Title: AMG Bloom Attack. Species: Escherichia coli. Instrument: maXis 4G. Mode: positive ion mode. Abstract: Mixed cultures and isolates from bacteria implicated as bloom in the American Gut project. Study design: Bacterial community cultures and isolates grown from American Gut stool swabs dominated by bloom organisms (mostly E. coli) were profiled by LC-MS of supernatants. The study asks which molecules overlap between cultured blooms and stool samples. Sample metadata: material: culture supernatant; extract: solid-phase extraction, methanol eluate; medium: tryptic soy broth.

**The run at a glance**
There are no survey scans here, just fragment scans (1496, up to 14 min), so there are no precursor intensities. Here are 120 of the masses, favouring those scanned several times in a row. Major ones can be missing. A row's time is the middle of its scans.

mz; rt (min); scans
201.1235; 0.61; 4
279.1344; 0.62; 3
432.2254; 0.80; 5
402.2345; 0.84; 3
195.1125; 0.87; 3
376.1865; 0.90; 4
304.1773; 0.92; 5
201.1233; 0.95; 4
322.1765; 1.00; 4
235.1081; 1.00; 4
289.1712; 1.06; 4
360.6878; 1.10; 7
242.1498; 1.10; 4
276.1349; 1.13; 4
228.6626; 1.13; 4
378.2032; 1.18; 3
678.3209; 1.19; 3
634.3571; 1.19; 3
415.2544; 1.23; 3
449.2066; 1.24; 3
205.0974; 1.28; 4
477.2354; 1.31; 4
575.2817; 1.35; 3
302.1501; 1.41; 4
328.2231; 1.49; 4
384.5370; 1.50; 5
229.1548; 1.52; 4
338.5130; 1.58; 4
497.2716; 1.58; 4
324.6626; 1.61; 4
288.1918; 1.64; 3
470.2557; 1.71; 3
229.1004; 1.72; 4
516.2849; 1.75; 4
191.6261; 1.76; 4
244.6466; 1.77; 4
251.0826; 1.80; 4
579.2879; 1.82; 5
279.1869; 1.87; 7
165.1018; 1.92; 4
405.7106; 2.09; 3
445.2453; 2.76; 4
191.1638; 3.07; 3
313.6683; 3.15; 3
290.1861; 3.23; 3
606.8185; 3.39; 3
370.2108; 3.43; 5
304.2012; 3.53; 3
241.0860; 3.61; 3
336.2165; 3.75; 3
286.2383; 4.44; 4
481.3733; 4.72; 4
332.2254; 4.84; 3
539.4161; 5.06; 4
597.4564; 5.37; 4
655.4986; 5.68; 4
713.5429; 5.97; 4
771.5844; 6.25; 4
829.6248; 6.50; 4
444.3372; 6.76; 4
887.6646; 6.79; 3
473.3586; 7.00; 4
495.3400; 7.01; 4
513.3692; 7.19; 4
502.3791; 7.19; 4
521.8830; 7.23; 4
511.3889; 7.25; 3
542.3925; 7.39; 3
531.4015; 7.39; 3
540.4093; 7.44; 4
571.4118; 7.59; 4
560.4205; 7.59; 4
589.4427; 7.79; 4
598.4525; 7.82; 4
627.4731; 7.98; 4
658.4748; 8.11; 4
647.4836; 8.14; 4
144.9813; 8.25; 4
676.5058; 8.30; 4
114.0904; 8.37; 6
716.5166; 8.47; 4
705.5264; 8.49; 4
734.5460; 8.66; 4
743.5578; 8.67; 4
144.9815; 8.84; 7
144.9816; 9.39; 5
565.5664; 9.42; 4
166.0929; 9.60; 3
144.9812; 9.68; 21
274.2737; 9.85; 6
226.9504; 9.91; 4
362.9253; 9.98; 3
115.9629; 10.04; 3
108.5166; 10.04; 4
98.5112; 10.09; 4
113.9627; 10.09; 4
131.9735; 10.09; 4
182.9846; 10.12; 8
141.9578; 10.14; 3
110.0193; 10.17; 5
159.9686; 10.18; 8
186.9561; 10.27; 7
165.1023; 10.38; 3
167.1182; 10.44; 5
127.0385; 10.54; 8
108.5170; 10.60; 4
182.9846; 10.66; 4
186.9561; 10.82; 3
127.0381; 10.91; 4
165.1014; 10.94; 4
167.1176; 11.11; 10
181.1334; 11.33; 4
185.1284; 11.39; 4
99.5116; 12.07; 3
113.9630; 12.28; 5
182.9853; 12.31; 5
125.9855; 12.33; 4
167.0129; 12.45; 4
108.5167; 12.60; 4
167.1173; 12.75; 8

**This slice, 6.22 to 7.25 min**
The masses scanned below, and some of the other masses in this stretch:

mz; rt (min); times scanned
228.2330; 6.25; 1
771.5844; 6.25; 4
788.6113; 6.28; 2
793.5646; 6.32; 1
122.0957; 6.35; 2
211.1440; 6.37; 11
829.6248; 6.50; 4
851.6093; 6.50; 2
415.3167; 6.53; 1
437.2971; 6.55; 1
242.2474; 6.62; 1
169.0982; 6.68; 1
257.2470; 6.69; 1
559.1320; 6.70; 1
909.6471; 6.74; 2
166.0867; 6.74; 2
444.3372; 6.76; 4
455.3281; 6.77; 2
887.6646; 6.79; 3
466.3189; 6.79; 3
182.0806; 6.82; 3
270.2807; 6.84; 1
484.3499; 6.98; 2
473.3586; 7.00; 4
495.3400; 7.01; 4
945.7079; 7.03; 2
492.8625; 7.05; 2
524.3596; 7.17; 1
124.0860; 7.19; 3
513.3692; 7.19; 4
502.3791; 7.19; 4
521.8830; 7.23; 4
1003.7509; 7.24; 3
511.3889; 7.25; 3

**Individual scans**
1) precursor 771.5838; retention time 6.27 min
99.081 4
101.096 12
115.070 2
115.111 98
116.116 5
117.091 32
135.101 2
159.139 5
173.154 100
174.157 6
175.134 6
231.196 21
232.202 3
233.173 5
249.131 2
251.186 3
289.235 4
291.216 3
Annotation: The ion is C40H83O13+.
Annotated peaks:
  289.235 C16H33O4+
  233.173 C12H25O4+
  117.091 C6H13O2+
  115.111 C7H15O+
  101.096 C6H13O+
  99.081 C6H11O+

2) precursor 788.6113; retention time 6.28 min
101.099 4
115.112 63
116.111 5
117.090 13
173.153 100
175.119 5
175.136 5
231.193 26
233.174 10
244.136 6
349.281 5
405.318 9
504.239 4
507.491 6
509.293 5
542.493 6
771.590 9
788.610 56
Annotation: Ion formula probably C40H86NO13+. Another ion of the same compound would help confirm this.
Annotated peaks:
  788.610 C40H86NO13+ precursor
  405.318 C22H45O6+
  233.174 C12H25O4+
  231.193 C13H27O3+
  173.153 C10H21O2+
  117.090 C6H13O2+
  115.112 C7H15O+

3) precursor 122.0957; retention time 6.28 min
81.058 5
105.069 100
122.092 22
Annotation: Ion formula probably C8H12N+. This scan alone may not settle the call.
Annotated peaks:
  105.069 C8H9+ (loss of NH3)

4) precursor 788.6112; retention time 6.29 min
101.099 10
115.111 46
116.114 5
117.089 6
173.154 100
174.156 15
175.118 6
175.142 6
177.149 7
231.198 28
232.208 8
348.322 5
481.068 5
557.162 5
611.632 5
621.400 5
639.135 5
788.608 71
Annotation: Ion formula probably C40H86NO13+. Another ion of the same compound would help confirm this.

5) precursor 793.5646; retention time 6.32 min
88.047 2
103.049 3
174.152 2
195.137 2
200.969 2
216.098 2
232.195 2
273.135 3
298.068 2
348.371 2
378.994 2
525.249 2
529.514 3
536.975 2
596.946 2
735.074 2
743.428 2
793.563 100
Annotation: Ion formula probably C40H82NaO13+. Another ion of the same compound would help confirm this.

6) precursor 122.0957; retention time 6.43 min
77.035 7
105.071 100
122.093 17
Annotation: The ion is C8H12N+. This scan alone may not settle the call.

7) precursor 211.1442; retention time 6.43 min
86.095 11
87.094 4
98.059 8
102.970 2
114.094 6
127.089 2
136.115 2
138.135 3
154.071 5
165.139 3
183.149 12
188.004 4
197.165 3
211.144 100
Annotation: [M+H]+ of C11H18N2O2; a weak lead is Cyclo(proline-leucine), CC(C)CC1NC(=O)C2CCCN2C1=O or something close to it.
Annotated peaks:
  211.144 C11H19N2O2+ precursor
  183.149 C10H19N2O+ (loss of CO)
  165.139 C10H17N2+ (loss of CH2O2)
  98.059 C5H8NO+ (loss of C6H11NO)
  86.095 C5H12N+ (loss of C6H7NO2)
Possible structures for C11H18N2O2 [M+H]+ (probability):
  Cyclo(proline-leucine), CC(C)CC1NC(=O)C2CCCN2C1=O (43%)
  CCCCC1NC(=O)C2CCCN2C1=O (5%)
  none of these (52%)

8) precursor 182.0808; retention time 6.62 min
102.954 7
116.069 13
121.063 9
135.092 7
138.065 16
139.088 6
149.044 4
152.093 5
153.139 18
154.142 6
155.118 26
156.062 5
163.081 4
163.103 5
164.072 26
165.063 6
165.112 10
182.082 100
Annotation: No annotation.

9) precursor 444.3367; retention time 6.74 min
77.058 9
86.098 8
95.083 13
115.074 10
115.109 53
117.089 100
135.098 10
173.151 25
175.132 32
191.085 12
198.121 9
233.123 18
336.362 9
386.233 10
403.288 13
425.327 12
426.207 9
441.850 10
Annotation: By mass alone: 77.058 C3H9O2+.

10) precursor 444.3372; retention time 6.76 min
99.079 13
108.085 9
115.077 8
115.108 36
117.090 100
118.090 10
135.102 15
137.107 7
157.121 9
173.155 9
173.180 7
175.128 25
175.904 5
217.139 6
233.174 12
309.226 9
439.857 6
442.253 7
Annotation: By mass alone: 137.107 C8H13N2+, 135.102 C6H15O3+.

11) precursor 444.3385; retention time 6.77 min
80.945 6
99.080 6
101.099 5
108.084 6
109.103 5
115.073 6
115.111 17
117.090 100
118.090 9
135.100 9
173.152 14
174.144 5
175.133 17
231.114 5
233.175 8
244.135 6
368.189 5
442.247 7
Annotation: By mass alone: 135.100 C6H15O3+, 99.080 C6H11O+.

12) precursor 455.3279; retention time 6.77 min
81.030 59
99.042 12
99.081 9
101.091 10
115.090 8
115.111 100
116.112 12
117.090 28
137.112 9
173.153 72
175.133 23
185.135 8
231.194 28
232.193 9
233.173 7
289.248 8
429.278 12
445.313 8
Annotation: By mass alone: 173.153 C10H21O2+, 99.081 C6H11O+.

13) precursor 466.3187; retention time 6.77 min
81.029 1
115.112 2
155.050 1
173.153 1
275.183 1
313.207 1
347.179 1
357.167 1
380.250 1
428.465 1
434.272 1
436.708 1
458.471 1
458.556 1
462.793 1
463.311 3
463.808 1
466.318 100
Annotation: By mass alone: 173.153 C10H21O2+, 115.112 C7H15O+.

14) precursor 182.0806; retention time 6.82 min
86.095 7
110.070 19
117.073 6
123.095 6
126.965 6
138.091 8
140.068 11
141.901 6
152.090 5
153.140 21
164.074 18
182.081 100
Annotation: Ion formula probably C9H12NO3+.

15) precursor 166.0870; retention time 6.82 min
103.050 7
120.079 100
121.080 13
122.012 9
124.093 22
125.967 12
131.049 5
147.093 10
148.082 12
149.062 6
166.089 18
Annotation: Ion formula probably C9H12NO2+. This scan alone may not settle the call.

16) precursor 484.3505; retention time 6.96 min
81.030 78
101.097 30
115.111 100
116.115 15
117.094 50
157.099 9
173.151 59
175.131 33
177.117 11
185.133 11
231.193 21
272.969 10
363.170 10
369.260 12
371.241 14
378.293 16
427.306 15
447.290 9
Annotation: By mass alone: 101.097 C6H13O+.

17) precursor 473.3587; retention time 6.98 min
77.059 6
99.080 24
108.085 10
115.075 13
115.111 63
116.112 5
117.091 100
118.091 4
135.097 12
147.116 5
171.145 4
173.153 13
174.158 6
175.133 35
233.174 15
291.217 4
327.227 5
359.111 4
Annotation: By mass alone: 173.153 C10H21O2+, 117.091 C6H13O2+, 99.080 C6H11O+, 77.059 C3H9O2+. Tentative formulas, best first: C25H49N2O6+, score 0.35.

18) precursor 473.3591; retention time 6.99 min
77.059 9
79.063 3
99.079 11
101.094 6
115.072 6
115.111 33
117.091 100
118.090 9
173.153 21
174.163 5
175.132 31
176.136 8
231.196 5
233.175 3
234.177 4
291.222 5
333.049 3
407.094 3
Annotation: By mass alone: 173.153 C10H21O2+, 117.091 C6H13O2+, 77.059 C3H9O2+.

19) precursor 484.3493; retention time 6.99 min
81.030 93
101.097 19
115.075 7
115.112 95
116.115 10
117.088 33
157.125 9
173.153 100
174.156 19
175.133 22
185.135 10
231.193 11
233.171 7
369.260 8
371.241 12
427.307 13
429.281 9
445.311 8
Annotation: By mass alone: 173.153 C10H21O2+, 115.112 C7H15O+, 101.097 C6H13O+.

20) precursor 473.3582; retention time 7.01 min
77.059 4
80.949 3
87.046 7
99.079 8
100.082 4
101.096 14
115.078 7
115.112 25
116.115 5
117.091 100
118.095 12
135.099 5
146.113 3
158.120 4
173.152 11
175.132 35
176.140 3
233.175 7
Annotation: By mass alone: 115.112 C7H15O+, 101.096 C6H13O+.

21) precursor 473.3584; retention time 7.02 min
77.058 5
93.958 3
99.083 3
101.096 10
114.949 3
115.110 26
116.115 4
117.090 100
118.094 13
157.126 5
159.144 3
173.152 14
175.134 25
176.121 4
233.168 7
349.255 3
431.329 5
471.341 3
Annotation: By mass alone: 101.096 C6H13O+. Tentative formulas, best first: C25H49N2O6+, score 0.20.

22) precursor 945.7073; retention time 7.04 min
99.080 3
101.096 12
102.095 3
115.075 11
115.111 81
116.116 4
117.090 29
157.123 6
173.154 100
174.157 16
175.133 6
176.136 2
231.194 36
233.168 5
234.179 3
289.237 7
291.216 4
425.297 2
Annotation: Ion formula probably C49H101O16+.
Annotated peaks:
  289.237 C16H33O4+
  231.194 C13H27O3+
  173.154 C10H21O2+
  117.090 C6H13O2+
  115.111 C7H15O+
  115.075 C6H11O2+
  101.096 C6H13O+
Possible structures for C49H100O16 [M+H]+ (probability):
  CCCCOC(C)COC(C)COC(C)COC(C)COC(C)COC(C)COC(C)COC(C)COC(C)COC(C)COC(C)COC(C)COC(C)COC(C)COC(C)CO (11%)
  CCCCOCC(C)OCC(C)OCC(C)OCC(C)OCC(C)OCC(C)OCC(C)OCC(C)OCC(C)OCC(C)OCC(C)OCC(C)OCC(C)OCC(C)OCC(C)O (in silico) (7%)
  CC(C)COC(C)COC(C)COC(C)COC(C)COC(C)COC(C)COC(C)COC(C)COC(C)COC(C)COC(C)COC(C)COC(C)COC(C)COC(C)CO (6%)
  none of these (76%)

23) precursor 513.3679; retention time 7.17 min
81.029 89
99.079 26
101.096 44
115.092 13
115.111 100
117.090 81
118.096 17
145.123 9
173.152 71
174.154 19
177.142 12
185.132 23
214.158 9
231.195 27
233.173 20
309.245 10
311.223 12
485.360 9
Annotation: Tentative formulas, best first: C31H49N2O4+, score 0.15.

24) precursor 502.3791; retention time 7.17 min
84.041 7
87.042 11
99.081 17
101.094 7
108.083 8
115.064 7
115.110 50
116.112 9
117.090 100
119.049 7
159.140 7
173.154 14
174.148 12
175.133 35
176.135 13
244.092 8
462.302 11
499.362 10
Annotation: By mass alone: 99.081 C6H11O+.

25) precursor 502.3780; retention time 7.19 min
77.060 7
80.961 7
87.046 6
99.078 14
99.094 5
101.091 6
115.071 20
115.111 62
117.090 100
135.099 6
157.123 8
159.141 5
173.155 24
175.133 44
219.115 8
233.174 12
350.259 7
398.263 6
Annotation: By mass alone: 157.123 C9H17O2+, 77.060 C3H9O2+.

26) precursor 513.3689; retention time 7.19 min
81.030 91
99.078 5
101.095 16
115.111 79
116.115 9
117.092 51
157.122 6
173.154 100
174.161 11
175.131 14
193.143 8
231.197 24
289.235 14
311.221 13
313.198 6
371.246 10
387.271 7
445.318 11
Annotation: By mass alone: 173.154 C10H21O2+, 157.122 C9H17O2+.

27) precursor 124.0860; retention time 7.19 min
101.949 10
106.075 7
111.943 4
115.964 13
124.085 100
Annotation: Ion formula probably C6H10N3+. This scan alone may not settle the call.

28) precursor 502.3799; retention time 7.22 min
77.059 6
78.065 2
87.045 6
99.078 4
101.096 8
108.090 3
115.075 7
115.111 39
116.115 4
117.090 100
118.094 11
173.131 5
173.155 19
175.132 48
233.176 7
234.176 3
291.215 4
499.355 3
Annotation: By mass alone: 101.096 C6H13O+, 87.045 C4H7O2+, 77.059 C3H9O2+.

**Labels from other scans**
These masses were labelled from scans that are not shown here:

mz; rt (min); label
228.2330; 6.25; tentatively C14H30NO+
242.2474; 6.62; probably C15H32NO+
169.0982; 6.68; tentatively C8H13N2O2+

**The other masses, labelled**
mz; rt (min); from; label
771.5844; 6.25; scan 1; C40H83O13+
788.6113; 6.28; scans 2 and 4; tentatively C40H86NO13+
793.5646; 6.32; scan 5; tentatively C40H82NaO13+
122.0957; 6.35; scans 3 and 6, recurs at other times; tentatively C8H12N+ (perhaps background, or a peak's tail)
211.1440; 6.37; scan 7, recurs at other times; tentatively Cyclo(proline-leucine) or an isomer, C11H18N2O2 [M+H]+ (perhaps background, or a peak's tail)
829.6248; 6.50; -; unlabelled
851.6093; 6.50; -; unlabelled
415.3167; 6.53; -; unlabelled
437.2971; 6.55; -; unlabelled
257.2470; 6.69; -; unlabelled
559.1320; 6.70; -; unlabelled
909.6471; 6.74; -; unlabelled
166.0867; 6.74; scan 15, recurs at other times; tentatively C9H12NO2+ (perhaps background, or a peak's tail)
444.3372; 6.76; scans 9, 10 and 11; unlabelled
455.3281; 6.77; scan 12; unlabelled
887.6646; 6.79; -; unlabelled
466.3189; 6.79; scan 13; unlabelled
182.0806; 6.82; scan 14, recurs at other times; tentatively C9H12NO3+ (perhaps background, or a peak's tail)
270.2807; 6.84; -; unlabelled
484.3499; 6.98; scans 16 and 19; unlabelled
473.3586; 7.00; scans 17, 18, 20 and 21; unlabelled
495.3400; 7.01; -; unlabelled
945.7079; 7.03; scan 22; tentatively C49H101O16+
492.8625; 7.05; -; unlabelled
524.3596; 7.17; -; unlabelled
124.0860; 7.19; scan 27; tentatively C6H10N3+
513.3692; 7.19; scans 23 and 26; unlabelled
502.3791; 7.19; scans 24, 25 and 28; unlabelled
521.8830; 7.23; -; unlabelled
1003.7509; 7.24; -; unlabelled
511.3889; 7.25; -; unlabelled